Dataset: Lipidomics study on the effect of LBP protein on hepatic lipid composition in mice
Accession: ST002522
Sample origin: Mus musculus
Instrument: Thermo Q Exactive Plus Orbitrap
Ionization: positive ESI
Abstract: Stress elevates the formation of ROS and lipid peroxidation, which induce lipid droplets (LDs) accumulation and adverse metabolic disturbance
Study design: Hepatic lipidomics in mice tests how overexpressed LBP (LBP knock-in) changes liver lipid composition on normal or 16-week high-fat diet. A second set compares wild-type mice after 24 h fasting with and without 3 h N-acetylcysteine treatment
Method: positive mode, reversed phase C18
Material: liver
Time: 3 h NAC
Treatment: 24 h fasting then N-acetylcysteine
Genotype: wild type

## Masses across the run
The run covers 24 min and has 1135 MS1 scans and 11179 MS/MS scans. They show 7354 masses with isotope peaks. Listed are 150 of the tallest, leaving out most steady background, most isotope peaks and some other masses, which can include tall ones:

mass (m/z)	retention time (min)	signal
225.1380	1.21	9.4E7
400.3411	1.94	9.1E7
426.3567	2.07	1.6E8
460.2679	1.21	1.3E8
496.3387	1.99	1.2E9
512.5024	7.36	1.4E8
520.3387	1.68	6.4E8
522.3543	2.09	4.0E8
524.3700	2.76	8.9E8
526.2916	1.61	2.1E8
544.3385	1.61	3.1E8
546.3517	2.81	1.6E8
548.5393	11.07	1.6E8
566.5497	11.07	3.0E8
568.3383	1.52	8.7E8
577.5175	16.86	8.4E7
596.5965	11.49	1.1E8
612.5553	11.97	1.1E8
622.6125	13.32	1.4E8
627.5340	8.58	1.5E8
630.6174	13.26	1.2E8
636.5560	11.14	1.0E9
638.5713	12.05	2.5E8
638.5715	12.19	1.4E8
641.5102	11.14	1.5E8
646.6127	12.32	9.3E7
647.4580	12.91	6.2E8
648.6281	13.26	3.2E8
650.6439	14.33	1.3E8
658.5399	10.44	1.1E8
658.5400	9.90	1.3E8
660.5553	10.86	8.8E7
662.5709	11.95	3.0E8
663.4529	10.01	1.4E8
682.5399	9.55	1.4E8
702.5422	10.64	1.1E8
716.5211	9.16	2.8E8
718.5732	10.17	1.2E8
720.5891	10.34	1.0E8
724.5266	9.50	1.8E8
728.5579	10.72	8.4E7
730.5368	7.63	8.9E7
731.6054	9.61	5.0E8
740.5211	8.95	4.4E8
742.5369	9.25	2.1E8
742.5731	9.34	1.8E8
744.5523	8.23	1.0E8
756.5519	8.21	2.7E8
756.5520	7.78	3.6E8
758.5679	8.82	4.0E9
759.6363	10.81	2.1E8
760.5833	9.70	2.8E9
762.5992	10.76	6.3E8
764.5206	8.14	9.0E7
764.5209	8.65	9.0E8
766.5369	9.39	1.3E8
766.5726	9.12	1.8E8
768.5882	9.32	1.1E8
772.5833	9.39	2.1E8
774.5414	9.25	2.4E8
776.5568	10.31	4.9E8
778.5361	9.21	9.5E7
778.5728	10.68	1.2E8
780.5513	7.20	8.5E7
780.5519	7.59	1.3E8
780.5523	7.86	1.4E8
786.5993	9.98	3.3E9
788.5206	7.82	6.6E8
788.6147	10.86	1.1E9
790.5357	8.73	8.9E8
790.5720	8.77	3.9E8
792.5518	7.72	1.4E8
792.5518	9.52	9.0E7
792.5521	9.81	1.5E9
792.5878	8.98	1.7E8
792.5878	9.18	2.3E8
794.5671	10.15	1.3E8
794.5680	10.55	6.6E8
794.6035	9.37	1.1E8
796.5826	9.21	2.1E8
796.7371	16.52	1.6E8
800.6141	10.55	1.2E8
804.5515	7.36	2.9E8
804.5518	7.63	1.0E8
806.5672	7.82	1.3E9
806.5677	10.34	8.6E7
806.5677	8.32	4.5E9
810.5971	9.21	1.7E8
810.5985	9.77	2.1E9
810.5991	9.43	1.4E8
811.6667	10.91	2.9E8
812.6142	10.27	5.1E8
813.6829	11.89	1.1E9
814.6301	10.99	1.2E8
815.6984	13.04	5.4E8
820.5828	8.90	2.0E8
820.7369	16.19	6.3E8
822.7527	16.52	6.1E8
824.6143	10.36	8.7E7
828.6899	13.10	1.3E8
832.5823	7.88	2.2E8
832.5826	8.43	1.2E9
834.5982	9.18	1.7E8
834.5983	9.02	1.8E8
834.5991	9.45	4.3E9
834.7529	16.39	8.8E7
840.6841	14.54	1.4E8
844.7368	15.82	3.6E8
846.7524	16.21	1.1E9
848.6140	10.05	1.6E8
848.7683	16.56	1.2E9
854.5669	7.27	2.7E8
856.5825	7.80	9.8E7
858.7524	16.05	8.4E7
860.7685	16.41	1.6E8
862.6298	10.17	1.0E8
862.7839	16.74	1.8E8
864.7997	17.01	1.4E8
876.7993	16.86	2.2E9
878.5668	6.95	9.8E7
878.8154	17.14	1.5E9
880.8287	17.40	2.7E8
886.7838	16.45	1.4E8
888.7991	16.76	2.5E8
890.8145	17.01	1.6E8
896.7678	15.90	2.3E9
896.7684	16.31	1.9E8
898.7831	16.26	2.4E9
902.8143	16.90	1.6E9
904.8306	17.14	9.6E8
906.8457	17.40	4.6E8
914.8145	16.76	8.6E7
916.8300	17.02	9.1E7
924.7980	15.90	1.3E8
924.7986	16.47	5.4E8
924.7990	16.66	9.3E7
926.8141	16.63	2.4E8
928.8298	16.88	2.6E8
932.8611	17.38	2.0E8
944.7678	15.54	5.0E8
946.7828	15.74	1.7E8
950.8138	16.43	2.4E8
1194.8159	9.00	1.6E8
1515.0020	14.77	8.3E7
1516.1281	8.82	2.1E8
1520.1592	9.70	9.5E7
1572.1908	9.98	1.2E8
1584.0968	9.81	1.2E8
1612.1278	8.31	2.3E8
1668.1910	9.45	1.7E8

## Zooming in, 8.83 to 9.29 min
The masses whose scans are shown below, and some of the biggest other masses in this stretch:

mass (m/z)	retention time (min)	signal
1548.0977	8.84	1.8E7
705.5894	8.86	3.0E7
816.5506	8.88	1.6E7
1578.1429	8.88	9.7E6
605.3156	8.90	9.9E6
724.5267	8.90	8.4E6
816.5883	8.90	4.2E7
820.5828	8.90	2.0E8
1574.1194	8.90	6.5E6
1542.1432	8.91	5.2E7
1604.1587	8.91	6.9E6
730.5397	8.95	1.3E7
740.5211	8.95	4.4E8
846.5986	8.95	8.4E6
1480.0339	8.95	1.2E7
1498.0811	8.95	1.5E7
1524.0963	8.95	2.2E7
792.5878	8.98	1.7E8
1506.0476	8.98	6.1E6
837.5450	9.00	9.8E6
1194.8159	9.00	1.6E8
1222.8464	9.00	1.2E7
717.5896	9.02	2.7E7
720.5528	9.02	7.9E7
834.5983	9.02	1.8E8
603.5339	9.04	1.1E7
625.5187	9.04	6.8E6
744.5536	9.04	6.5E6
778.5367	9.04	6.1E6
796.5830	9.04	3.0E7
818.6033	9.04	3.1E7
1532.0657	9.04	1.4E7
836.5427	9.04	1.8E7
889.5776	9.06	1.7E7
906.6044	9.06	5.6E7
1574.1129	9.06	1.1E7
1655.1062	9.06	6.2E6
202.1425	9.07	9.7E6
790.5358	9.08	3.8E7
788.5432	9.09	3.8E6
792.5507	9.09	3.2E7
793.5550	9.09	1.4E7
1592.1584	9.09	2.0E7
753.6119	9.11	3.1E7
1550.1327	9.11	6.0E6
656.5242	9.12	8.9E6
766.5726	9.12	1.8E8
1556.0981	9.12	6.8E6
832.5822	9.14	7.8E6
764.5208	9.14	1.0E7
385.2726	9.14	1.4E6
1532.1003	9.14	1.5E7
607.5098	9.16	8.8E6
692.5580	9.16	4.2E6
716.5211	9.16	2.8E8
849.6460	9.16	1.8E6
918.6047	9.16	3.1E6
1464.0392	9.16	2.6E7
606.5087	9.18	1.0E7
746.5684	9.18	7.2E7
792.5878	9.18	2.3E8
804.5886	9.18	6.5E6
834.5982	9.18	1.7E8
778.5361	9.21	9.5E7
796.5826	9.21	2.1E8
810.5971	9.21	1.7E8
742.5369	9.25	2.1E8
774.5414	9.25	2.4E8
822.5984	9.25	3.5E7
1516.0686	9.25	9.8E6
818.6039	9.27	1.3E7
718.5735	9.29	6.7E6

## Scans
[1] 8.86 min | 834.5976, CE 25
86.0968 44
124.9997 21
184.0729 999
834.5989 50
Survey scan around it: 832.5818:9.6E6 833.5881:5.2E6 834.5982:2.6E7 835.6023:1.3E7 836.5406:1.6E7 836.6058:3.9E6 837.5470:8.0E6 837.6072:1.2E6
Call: Likely formula C48H84NO8P ([M+H]+, ion C48H85NO8P+). Likely class: Glycerophospholipids.
Peak formulas, by exact mass:
  86.0968 = C5H12N+
  184.0729 = C5H15NO4P+
  834.5989 = precursor

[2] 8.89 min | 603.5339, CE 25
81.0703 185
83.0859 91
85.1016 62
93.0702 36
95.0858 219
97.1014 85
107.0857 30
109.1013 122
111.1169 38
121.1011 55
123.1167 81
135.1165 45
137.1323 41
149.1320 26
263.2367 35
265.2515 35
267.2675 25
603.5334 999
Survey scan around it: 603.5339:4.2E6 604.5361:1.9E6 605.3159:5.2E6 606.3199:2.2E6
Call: Ion formula C39H71O4+; adduct and structure open.
Peak formulas, by exact mass:
  81.0703 = C6H9+
  83.0859 = C6H11+
  85.1016 = C6H13+
  93.0702 = C7H9+
  95.0858 = C7H11+
  97.1014 = C7H13+
  107.0857 = C8H11+
  109.1013 = C8H13+
  111.1169 = C8H15+
  121.1011 = C9H13+
  123.1167 = C9H15+
  135.1165 = C10H15+
  137.1323 = C10H17+
  149.1320 = C11H17+
  263.2367 = C18H31O+
  267.2675 = C18H35O+
  603.5334 = precursor

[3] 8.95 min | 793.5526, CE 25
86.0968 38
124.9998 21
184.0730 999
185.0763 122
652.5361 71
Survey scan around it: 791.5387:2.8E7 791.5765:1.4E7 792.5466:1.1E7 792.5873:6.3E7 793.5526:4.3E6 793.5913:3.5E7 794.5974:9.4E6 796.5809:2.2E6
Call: Ion formula probably C45H79NO8P+. The selected precursor is its M+1 isotope peak. The spectrum may be mixed.

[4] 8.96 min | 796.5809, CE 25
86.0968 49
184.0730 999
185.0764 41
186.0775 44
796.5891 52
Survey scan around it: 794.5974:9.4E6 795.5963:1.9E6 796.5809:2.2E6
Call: Ion formula probably C45H83NO8P+. Likely class: Glycerophospholipids.
Peak formulas, by exact mass:
  86.0968 = C5H12N+
  184.0730 = C5H15NO4P+
  796.5891 = precursor

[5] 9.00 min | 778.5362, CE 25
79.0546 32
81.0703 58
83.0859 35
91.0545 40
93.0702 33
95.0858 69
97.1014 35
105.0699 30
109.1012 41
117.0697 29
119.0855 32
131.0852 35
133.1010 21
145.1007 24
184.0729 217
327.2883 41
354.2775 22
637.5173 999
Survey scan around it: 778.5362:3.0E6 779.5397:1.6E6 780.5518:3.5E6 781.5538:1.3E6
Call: Ion formula C44H77NO8P+; adduct and structure open.

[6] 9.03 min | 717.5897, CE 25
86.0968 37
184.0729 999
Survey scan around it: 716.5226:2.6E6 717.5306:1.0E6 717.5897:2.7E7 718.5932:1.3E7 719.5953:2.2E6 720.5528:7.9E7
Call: A weak lead: SM 35:1;O2, C40H82N2O6P, [M]+.
Peak formulas, by exact mass:
  184.0729 = C5H15NO4P+

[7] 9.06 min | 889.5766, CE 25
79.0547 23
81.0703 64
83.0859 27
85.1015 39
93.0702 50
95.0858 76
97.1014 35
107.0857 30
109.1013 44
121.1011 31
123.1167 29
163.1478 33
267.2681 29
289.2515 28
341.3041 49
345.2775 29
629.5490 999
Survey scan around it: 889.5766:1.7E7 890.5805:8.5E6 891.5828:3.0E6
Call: Likely formula C47H85O13P ([M+H]+, ion C47H86O13P+).
Peak formulas, by exact mass:
  81.0703 = C6H9+
  93.0702 = C7H9+
  95.0858 = C7H11+
  109.1013 = C8H13+
  341.3041 = C21H41O3+
  629.5490 = C41H73O4+

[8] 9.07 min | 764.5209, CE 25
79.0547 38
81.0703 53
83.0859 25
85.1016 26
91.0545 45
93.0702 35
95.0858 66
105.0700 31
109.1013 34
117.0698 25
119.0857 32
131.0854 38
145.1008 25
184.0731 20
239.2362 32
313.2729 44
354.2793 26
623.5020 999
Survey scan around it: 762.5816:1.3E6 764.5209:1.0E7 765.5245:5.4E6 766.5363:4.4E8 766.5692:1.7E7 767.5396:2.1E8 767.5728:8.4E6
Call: Fragments are those of a phosphatidylethanolamine. Mass fits PE 38:6, C43H74NO8P, as [M+H]+. Only the total of carbons and double bonds is known.
Peak formulas, by exact mass:
  81.0703 = C6H9+
  91.0545 = C7H7+
  95.0858 = C7H11+
  313.2729 = C19H37O3+

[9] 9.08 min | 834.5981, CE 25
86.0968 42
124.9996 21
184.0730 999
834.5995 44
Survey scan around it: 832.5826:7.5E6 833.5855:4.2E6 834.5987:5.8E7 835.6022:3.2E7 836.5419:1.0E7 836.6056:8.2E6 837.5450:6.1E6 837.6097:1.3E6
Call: Likely formula C48H84NO8P ([M+H]+, ion C48H85NO8P+).
Peak formulas, by exact mass:
  86.0968 = C5H12N+
  184.0730 = C5H15NO4P+
  834.5995 = precursor

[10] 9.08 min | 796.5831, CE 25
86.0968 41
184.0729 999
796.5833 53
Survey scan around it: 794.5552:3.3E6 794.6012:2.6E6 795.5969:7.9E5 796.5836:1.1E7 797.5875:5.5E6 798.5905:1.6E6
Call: Ion formula probably C45H83NO8P+.
Peak formulas, by exact mass:
  86.0968 = C5H12N+
  184.0729 = C5H15NO4P+
  796.5833 = precursor

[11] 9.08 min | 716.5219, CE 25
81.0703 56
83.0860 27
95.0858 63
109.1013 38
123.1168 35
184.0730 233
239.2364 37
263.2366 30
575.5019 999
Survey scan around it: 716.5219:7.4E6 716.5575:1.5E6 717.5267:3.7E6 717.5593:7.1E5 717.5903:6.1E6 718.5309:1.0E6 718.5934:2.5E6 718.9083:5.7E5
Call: Ion formula C39H75NO8P+; adduct and structure open.
Peak formulas, by exact mass:
  81.0703 = C6H9+
  95.0858 = C7H11+
  184.0730 = C5H15NO4P+
  575.5019 = C37H67O4+

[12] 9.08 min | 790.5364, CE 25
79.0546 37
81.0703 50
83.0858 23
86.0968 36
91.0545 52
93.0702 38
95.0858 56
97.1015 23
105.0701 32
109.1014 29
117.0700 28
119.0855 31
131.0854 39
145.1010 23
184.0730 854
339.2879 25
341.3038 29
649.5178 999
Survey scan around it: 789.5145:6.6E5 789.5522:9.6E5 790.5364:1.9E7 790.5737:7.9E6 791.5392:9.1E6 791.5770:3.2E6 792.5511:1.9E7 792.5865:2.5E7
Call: Ion formula C45H77NO8P+; adduct and structure open.

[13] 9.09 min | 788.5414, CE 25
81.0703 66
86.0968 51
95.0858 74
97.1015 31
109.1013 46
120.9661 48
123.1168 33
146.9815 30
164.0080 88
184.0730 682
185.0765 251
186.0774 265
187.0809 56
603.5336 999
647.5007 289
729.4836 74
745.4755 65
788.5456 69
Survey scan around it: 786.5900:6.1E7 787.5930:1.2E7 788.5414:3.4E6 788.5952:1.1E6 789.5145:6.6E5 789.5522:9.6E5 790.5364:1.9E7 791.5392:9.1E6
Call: Likely formula C42H78NO10P ([M+H]+, ion C42H79NO10P+).
Peak formulas, by exact mass:
  81.0703 = C6H9+
  86.0968 = C5H12N+
  95.0858 = C7H11+
  109.1013 = C8H13+
  184.0730 = C5H15NO4P+
  186.0774 = C8H12NO4+
  603.5336 = C39H71O4+
  647.5007 = C36H72O7P+
  788.5456 = precursor

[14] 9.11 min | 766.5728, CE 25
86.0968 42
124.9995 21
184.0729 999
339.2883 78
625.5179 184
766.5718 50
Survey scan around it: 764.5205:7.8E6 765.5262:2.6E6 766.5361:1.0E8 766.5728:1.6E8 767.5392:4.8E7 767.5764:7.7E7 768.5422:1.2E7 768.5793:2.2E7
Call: ether phosphatidylcholine; PC O-36:5; C44H80NO7P; [M+H]+. Only the total of carbons and double bonds is known.
Peak formulas, by exact mass:
  86.0968 = C5H12N+
  184.0729 = C5H15NO4P+
  766.5718 = precursor

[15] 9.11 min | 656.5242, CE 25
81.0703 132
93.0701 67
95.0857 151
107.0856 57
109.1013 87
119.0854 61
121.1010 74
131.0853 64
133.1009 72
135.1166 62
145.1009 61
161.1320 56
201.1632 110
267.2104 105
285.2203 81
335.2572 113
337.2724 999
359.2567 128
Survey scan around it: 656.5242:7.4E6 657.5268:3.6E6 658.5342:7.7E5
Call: Ion formula C41H70NO5+; adduct and structure open.

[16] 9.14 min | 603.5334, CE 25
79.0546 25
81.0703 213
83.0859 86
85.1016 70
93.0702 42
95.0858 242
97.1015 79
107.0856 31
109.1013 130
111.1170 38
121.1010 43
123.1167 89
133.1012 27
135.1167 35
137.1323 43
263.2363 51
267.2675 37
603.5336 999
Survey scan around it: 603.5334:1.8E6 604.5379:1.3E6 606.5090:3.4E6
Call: Ion formula C39H71O4+; adduct and structure open.
Peak formulas, by exact mass:
  79.0546 = C6H7+
  81.0703 = C6H9+
  83.0859 = C6H11+
  85.1016 = C6H13+
  93.0702 = C7H9+
  95.0858 = C7H11+
  97.1015 = C7H13+
  107.0856 = C8H11+
  109.1013 = C8H13+
  111.1170 = C8H15+
  121.1010 = C9H13+
  123.1167 = C9H15+
  133.1012 = C10H13+
  135.1167 = C10H15+
  137.1323 = C10H17+
  263.2363 = C18H31O+
  267.2675 = C18H35O+
  603.5336 = precursor

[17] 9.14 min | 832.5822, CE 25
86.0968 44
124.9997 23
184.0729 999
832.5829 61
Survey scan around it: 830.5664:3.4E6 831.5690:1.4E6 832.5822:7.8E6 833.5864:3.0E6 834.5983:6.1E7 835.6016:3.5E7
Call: Likely formula C48H82NO8P ([M+H]+, ion C48H83NO8P+).
Peak formulas, by exact mass:
  86.0968 = C5H12N+
  184.0729 = C5H15NO4P+
  832.5829 = precursor

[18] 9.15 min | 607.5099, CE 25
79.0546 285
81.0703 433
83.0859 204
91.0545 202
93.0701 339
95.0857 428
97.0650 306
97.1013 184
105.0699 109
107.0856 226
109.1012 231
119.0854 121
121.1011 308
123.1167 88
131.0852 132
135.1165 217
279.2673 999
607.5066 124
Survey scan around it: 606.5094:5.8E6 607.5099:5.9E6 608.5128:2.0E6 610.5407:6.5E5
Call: Ion formula probably C41H67O3+.
Peak formulas, by exact mass:
  79.0546 = C6H7+
  81.0703 = C6H9+
  83.0859 = C6H11+
  91.0545 = C7H7+
  93.0701 = C7H9+
  95.0857 = C7H11+
  97.0650 = C6H9O+
  97.1013 = C7H13+
  105.0699 = C8H9+
  107.0856 = C8H11+
  109.1012 = C8H13+
  119.0854 = C9H11+
  121.1011 = C9H13+
  123.1167 = C9H15+
  131.0852 = C10H11+
  135.1165 = C10H15+
  607.5066 = precursor

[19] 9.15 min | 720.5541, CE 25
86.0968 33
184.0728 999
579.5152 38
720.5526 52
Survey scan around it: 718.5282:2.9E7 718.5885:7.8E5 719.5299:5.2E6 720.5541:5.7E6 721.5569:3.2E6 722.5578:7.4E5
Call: Fragments are those of a phosphatidylcholine. Mass fits PC 31:0, C39H78NO8P, as [M+H]+. Only the total of carbons and double bonds is known.
Peak formulas, by exact mass:
  184.0728 = C5H15NO4P+
  720.5526 = precursor

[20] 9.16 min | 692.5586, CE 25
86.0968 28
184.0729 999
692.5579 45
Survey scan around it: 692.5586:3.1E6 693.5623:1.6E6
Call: [M+H]+ of PC O-30:0, C38H78NO7P.
Peak formulas, by exact mass:
  184.0729 = C5H15NO4P+
  692.5579 = precursor

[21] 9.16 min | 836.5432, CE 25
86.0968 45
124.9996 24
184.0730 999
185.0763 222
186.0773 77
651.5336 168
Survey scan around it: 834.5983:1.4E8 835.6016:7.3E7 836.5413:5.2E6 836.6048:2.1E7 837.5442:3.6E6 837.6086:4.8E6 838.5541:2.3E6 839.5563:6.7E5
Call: Likely formula C46H78NO10P ([M+H]+, ion C46H79NO10P+). Likely class: Glycerophospholipids.
Peak formulas, by exact mass:
  86.0968 = C5H12N+
  184.0730 = C5H15NO4P+

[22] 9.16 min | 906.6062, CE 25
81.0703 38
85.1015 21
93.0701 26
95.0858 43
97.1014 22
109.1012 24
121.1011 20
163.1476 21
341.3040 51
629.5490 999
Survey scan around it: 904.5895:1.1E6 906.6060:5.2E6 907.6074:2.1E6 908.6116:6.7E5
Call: Elutes with scan 7, and the two masses fit one molecule, C47H85O13P, as [M+H]+ there and [M+NH4]+ here. Lipid: PI 38:3 (C47H85O13P, [M+NH4]+). Sum composition; the individual chains are not resolved.
Peak formulas, by exact mass:
  95.0858 = C7H11+
  629.5490 = C41H73O4+

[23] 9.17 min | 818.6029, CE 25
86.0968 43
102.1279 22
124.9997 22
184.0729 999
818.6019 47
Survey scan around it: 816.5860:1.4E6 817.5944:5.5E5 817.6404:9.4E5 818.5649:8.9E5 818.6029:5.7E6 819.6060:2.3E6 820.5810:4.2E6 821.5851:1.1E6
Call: ether phosphatidylcholine; PC O-40:7; C48H84NO7P; [M+H]+.
Peak formulas, by exact mass:
  86.0968 = C5H12N+
  184.0729 = C5H15NO4P+
  818.6019 = precursor

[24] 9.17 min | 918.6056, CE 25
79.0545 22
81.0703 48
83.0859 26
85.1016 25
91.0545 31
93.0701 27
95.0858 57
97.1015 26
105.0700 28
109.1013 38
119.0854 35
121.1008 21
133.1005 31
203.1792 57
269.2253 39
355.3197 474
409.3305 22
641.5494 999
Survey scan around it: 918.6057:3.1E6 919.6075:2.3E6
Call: Fragments are those of a phosphatidylinositol. Mass fits PI 39:4, C48H85O13P, as [M+NH4]+. Sum composition; the individual chains are not resolved.
Peak formulas, by exact mass:
  81.0703 = C6H9+
  95.0858 = C7H11+
  203.1792 = C15H23+
  355.3197 = C22H43O3+
  641.5494 = C42H73O4+

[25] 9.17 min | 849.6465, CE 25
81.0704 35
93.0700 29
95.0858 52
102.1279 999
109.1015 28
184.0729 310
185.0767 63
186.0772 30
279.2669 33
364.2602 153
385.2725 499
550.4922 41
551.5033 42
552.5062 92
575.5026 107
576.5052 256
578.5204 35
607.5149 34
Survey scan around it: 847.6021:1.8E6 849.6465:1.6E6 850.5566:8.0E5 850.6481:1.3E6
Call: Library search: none. Formula: undetermined. By mass alone: 102.1279 C6H16N+, 95.0858 C7H11+.

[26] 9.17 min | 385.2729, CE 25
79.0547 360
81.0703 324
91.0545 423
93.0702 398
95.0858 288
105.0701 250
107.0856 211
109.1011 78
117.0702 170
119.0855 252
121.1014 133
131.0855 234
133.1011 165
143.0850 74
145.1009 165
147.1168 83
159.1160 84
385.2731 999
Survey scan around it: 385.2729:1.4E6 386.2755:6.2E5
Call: Ion formula C25H37O3+; adduct and structure open.
Peak formulas, by exact mass:
  79.0547 = C6H7+
  81.0703 = C6H9+
  91.0545 = C7H7+
  93.0702 = C7H9+
  95.0858 = C7H11+
  105.0701 = C8H9+
  107.0856 = C8H11+
  109.1011 = C8H13+
  117.0702 = C9H9+
  119.0855 = C9H11+
  121.1014 = C9H13+
  131.0855 = C10H11+
  133.1011 = C10H13+
  143.0850 = C11H11+
  145.1009 = C11H13+
  147.1168 = C11H15+
  385.2731 = precursor

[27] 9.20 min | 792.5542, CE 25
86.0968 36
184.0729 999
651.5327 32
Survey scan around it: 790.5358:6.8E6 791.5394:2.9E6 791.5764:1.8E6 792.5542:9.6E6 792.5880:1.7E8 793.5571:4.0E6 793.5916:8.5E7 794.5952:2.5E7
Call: Ion formula probably C45H79NO8P+.
Peak formulas, by exact mass:
  184.0729 = C5H15NO4P+

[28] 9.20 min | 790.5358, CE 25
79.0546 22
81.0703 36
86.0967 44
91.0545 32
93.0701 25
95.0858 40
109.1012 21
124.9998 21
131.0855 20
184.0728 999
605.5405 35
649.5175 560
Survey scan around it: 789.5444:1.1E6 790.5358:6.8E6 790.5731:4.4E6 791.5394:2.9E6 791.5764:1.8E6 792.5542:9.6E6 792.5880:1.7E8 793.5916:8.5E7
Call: Ion formula C45H77NO8P+; adduct and structure open.
Peak formulas, by exact mass:
  86.0967 = C5H12N+
  95.0858 = C7H11+
  184.0728 = C5H15NO4P+

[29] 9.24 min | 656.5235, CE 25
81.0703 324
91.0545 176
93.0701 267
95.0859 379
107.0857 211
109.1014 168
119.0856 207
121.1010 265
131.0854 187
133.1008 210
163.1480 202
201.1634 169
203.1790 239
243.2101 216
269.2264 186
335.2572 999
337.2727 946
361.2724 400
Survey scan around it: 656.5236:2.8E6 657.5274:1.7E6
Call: Level 3: DG 38:7 | C41H66O5 | [M+NH4]+. Only the total of carbons and double bonds is known.
Peak formulas, by exact mass:
  81.0703 = C6H9+
  91.0545 = C7H7+
  93.0701 = C7H9+
  95.0859 = C7H11+
  107.0857 = C8H11+
  109.1014 = C8H13+
  119.0856 = C9H11+
  121.1010 = C9H13+
  131.0854 = C10H11+
  133.1008 = C10H13+
  163.1480 = C12H19+
  201.1634 = C15H21+
  203.1790 = C15H23+
  243.2101 = C18H27+
  269.2264 = C20H29+
  335.2572 = C21H35O3+

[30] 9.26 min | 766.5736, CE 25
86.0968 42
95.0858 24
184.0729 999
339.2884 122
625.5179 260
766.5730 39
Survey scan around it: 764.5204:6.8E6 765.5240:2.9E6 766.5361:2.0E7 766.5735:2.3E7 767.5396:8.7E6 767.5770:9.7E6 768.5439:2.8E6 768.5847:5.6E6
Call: Level 3: PC O-36:5 | C44H80NO7P | [M+H]+.
Peak formulas, by exact mass:
  86.0968 = C5H12N+
  184.0729 = C5H15NO4P+
  766.5730 = precursor

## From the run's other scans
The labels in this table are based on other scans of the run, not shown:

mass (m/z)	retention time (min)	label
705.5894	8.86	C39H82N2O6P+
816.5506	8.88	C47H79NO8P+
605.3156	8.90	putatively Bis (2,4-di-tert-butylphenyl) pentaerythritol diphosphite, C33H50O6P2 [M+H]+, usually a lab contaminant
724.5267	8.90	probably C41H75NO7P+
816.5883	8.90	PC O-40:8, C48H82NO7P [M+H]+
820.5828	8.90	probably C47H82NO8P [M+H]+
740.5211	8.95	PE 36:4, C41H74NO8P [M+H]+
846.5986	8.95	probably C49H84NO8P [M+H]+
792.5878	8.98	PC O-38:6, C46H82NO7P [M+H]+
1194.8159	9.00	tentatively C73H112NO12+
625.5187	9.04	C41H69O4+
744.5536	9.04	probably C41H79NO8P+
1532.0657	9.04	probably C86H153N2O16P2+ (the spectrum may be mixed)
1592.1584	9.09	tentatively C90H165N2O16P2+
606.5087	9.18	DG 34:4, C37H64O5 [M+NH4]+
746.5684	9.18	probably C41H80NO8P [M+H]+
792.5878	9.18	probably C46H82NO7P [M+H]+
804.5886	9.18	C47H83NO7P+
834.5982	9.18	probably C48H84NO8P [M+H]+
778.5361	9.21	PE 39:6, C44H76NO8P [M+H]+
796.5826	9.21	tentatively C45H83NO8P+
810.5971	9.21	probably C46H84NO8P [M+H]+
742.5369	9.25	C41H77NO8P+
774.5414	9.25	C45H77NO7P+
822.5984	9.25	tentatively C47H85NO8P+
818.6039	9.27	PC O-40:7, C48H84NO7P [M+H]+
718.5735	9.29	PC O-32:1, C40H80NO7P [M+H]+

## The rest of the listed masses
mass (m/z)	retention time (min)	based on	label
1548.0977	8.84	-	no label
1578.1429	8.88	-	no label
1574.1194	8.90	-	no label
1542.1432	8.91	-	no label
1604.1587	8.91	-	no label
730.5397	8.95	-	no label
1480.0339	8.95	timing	probably [2M+H]+ of the molecule that gives 740.5211 (PE 36:4)
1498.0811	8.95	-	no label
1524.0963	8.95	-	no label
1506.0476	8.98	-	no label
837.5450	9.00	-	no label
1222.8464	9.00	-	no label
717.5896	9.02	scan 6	tentatively SM 35:1;O2, C40H82N2O6P [M]+
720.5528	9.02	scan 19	PC 31:0, C39H78NO8P [M+H]+
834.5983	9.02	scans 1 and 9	probably C48H84NO8P [M+H]+
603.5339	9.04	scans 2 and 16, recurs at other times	C39H71O4+ (perhaps background, or a peak's tail)
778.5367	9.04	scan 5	probably C44H77NO8P+
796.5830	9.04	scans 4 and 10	tentatively C45H83NO8P+
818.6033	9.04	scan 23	PC O-40:7, C48H84NO7P [M+H]+
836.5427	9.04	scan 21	probably C46H78NO10P [M+H]+
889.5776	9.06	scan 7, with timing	probably [M+H]+ of the molecule that gives 906.6044 (PI 38:3)
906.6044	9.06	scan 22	PI 38:3, C47H85O13P [M+NH4]+
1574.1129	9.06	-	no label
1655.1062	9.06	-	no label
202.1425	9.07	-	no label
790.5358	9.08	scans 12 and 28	probably C45H77NO8P+
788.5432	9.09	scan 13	probably C42H78NO10P [M+H]+
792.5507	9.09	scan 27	tentatively C45H79NO8P+
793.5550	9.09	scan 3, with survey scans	probably an isotope peak of 792.5507
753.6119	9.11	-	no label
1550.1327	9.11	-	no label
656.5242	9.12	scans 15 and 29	DG 38:7, C41H66O5 [M+NH4]+
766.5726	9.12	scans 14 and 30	PC O-36:5, C44H80NO7P [M+H]+
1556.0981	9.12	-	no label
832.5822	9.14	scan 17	probably C48H82NO8P [M+H]+
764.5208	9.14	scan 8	PE 38:6, C43H74NO8P [M+H]+
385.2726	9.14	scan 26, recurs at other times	C25H37O3+ (perhaps background, or a peak's tail)
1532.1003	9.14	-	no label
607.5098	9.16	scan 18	tentatively C41H67O3+
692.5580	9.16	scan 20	PC O-30:0, C38H78NO7P [M+H]+
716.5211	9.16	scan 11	C39H75NO8P+
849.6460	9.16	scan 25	no label
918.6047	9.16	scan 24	PI 39:4, C48H85O13P [M+NH4]+
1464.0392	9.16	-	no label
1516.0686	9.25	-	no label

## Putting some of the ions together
- At 8.95 min, 2 masses probably come from one molecule, PE 36:4 (C41H74NO8P): 740.5211 [M+H]+ and 1480.0339 [2M+H]+.
- At 9.06 min, 2 masses probably come from one molecule, PI 38:3 (C47H85O13P): 906.6044 [M+NH4]+ and 889.5776 [M+H]+.